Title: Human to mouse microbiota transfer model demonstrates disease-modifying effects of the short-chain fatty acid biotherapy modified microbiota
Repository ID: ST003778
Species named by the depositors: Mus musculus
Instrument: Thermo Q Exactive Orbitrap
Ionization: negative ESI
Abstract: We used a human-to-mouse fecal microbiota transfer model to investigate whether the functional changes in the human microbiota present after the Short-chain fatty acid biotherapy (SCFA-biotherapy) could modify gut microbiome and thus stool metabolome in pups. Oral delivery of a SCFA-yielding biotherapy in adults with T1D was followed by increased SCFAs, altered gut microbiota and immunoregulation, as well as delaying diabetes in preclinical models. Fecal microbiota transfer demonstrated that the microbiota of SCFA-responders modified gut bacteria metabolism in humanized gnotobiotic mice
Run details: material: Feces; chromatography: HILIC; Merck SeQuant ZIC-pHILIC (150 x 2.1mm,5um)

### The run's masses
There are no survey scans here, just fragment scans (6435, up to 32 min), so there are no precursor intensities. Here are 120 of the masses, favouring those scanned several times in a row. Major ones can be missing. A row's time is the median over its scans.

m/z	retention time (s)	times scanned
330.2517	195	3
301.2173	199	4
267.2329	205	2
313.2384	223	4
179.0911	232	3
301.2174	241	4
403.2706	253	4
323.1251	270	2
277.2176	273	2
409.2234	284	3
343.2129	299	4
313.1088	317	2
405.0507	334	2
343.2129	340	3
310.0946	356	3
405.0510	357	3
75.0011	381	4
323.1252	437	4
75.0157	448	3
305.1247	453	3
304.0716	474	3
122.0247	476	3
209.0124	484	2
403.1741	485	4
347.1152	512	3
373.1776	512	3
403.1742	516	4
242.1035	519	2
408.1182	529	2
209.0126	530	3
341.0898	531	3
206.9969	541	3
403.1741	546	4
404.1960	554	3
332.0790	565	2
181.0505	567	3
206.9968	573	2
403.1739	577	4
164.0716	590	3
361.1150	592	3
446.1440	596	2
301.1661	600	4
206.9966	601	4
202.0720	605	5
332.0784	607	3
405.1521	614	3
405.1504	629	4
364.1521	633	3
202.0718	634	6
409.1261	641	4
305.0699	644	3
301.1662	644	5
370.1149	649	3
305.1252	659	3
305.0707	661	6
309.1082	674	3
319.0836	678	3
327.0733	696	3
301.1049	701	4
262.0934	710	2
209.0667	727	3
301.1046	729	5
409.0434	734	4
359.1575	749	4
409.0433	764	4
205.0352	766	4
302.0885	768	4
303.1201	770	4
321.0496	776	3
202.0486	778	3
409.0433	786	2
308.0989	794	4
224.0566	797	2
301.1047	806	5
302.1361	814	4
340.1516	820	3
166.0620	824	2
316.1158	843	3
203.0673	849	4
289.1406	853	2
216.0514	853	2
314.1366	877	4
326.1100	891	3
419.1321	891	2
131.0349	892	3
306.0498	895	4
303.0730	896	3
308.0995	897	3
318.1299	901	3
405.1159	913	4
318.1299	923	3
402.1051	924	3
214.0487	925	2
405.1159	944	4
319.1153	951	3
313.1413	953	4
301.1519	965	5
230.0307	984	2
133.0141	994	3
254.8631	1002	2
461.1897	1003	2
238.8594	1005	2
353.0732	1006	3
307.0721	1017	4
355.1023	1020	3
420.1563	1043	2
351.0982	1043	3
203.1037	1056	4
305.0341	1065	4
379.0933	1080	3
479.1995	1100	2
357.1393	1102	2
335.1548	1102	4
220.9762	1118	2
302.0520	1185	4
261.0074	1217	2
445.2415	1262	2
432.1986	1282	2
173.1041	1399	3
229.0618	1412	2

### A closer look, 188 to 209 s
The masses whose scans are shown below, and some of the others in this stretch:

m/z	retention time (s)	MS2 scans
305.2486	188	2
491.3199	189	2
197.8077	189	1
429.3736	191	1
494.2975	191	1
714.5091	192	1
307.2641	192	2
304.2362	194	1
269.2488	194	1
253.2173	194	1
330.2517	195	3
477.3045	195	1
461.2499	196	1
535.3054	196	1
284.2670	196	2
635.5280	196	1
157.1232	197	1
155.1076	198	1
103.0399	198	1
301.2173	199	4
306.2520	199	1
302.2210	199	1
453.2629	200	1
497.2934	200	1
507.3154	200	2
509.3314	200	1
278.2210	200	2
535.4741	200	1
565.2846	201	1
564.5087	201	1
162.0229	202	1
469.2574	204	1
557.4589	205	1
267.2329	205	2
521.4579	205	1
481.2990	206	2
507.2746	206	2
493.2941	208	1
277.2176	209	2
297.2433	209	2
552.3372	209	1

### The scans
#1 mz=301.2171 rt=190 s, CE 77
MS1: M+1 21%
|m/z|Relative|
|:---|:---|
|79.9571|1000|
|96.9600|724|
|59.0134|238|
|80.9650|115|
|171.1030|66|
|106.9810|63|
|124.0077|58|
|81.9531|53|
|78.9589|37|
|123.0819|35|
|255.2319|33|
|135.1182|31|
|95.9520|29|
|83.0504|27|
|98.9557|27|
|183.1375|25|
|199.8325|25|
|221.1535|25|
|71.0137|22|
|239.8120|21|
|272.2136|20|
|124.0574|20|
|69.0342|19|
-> Tentative composition C20H29O2-. Some main peaks are unassigned, so the spectrum may be mixed.

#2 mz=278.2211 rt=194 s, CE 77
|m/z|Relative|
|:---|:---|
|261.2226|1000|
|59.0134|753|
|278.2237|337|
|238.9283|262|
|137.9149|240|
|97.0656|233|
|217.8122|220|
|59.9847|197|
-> Tentative composition C18H29O2-. What was isolated is the M+1 isotope of that ion.

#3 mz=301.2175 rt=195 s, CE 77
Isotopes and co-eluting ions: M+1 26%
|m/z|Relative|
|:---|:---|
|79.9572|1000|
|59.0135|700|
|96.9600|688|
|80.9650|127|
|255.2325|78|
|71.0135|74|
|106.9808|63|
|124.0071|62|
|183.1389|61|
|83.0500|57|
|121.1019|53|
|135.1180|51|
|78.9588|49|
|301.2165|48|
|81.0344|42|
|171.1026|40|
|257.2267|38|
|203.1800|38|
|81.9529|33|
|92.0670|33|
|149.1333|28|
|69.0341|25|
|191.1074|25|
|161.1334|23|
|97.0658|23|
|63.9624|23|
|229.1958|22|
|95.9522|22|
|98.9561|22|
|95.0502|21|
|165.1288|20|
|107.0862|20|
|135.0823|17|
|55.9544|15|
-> Tentative composition C20H29O2-. Some main peaks are unassigned, so the spectrum may be mixed.

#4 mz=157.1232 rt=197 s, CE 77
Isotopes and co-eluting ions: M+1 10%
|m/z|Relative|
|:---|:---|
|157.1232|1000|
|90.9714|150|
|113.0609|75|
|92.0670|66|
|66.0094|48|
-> Ion formula C9H17O2-; adduct and structure open.

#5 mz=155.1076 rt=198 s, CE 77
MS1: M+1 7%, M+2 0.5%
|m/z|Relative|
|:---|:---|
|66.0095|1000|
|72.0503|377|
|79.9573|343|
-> Tentative composition C9H15O2-. Some main peaks are unassigned, so the spectrum may be mixed.

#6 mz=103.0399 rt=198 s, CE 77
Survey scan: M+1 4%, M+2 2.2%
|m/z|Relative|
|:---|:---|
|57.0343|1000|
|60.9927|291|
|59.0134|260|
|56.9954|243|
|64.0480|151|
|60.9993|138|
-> Ion formula C4H7O3-; adduct and structure open.
Peaks:
- m/z 57.0343 C3H5O-
- m/z 59.0134 C2H3O2-
- m/z 60.9927 CHO3-

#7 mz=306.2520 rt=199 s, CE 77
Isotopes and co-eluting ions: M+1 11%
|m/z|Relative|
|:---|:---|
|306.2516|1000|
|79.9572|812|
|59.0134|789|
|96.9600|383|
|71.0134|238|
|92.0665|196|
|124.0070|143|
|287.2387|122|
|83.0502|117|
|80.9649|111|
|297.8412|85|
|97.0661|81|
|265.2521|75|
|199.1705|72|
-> Small ions: 97.0661 C6H9O-, 83.0502 C5H7O-, 71.0134 C3H3O2-, 59.0134 C2H3O2-.

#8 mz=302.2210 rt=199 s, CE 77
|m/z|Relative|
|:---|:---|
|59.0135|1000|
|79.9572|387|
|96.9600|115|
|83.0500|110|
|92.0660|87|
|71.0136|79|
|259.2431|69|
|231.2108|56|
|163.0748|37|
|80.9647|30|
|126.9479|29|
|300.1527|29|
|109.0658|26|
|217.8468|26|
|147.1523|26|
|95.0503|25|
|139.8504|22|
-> Small ions: 83.0500 C5H7O-, 71.0136 C3H3O2-, 59.0135 C2H3O2-.

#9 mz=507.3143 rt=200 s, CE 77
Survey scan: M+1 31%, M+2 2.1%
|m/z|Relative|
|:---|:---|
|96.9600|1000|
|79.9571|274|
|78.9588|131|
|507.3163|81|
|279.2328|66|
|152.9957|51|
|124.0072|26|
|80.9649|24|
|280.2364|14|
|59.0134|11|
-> Likely formula C29H48O5S ([M-H]-, ion C29H47O5S-).
Peaks:
- m/z 96.9600 HO4S-
- m/z 279.2328 C18H31O2-
- m/z 507.3163 C29H47O5S- precursor

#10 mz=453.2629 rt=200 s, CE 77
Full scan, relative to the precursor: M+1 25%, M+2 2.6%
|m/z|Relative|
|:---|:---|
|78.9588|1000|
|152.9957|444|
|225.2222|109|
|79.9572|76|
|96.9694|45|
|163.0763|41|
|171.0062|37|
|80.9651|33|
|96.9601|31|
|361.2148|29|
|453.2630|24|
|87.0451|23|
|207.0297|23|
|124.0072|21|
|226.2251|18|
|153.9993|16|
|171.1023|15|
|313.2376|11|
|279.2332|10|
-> Likely formula C21H43O8P ([M-H]-, ion C21H42O8P-).
Peaks:
- m/z 78.9588 O3P-
- m/z 96.9694 H2O4P-
- m/z 152.9957 C3H6O5P-
- m/z 163.0763 C10H11O2-
- m/z 225.2222 C15H29O-
- m/z 453.2630 C21H42O8P- precursor

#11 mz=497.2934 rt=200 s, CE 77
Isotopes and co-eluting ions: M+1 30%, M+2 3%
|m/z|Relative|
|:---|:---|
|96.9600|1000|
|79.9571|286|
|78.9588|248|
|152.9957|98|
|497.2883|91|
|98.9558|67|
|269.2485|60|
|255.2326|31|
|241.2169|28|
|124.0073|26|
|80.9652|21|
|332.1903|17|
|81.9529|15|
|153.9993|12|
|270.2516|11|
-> Likely formula C27H46O6S ([M-H]-, ion C27H45O6S-).
Possible structures for C27H46O6S [M-H]- (probability):
- C=C(C)CCCC(COS(=O)(=O)O)C1CCC2C3CCC4C(O)C(O)CCC4(C)C3CCC12C: 14%
- CC(C)C(CCC(C)C1CCC2C3C(O)C=C4CC(O)CCC4(C)C3CCC12C)OS(=O)(=O)O (in silico): 3%
- none of these: 83%
Peaks:
- m/z 96.9600 HO4S-
- m/z 269.2485 C17H33O2-
- m/z 497.2883 C27H45O6S- precursor

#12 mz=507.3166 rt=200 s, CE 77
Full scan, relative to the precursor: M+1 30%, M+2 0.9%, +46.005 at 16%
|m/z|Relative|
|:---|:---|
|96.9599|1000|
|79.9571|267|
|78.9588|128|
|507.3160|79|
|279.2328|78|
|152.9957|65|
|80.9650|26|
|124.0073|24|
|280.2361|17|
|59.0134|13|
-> Likely formula C29H48O5S ([M-H]-, ion C29H47O5S-).
Peaks:
- m/z 96.9599 HO4S-
- m/z 279.2328 C18H31O2-
- m/z 507.3160 C29H47O5S- precursor

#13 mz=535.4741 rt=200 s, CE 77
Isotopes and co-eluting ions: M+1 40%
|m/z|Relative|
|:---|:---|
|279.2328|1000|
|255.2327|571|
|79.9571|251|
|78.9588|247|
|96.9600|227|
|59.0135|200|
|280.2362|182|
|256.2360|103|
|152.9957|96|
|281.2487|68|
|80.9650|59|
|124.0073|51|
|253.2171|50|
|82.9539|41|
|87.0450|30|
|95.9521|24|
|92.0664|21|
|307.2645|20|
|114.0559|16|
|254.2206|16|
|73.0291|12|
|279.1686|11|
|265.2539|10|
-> Tentative composition C34H63O4-.
Peaks:
- m/z 59.0135 C2H3O2-
- m/z 253.2171 C16H29O2-
- m/z 255.2327 C16H31O2-
- m/z 279.2328 C18H31O2-
- m/z 281.2487 C18H33O2-

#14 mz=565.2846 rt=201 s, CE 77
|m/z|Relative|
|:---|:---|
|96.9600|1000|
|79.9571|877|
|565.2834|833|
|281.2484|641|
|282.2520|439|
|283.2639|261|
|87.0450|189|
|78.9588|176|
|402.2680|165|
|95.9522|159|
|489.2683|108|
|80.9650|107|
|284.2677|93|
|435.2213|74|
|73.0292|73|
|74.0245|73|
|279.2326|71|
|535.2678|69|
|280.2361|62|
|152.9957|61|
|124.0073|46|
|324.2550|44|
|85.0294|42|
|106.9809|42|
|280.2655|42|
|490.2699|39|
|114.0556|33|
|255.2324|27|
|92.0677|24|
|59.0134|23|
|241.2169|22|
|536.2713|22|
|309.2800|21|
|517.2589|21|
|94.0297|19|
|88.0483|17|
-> Small ions: 87.0450 C4H7O2-, 74.0245 C2H4NO2-, 73.0292 C3H5O2-. The spectrum may be mixed.

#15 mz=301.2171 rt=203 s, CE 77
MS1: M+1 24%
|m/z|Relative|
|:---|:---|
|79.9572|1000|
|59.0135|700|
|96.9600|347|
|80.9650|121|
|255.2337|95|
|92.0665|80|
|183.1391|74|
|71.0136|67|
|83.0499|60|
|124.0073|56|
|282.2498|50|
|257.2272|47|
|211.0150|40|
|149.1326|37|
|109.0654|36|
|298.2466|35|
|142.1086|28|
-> Tentative composition C20H29O2-.

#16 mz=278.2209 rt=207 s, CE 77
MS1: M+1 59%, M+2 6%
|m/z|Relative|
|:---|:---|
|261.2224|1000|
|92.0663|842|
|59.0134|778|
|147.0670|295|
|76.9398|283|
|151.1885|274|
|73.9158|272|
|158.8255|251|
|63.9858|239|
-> Ion formula C18H29O2-; adduct and structure open. What was isolated is the M+1 isotope of that ion.

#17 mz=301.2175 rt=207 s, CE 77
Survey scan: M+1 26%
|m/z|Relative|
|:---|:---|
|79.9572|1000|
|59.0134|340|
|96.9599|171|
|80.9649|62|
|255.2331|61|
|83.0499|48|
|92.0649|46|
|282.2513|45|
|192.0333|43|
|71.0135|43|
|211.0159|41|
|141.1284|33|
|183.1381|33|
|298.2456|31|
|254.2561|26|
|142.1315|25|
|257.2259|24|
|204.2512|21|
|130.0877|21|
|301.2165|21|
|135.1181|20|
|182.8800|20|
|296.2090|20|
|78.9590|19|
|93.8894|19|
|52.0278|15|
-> Tentative composition C20H29O2-.

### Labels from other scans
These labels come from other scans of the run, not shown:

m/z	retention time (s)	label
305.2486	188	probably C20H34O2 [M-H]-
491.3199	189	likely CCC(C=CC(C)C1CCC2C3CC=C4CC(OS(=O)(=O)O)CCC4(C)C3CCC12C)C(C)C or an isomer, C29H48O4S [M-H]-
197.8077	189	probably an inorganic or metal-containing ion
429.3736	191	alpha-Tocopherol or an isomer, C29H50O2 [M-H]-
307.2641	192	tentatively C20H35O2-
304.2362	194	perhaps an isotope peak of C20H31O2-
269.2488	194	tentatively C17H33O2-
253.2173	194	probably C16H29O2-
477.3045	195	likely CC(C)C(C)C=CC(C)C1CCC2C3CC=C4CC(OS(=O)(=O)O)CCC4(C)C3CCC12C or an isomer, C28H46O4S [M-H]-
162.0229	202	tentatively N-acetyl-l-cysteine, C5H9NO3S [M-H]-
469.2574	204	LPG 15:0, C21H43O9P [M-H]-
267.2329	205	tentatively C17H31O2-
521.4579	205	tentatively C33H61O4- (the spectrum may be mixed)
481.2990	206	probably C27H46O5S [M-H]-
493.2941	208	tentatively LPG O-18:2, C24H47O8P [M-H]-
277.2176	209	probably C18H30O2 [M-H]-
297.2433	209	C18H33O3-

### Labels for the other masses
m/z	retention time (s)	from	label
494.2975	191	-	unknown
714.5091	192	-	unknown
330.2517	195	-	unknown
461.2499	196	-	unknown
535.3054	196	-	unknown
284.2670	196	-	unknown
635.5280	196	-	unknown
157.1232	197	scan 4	probably C9H17O2-
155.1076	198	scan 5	tentatively C9H15O2- (the spectrum may be mixed)
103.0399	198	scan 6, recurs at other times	C4H7O3- (perhaps background, or a peak's tail)
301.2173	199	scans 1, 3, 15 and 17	tentatively C20H29O2- (the spectrum may be mixed)
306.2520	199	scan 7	unknown
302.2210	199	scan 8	unknown
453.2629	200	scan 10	probably C21H43O8P [M-H]-
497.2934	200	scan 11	probably C27H46O6S [M-H]-
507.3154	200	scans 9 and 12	probably C29H48O5S [M-H]-
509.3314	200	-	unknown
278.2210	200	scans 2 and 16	perhaps an isotope peak of C18H29O2-
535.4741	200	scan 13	tentatively C34H63O4-
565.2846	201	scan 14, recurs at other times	unknown (perhaps background, or a peak's tail)
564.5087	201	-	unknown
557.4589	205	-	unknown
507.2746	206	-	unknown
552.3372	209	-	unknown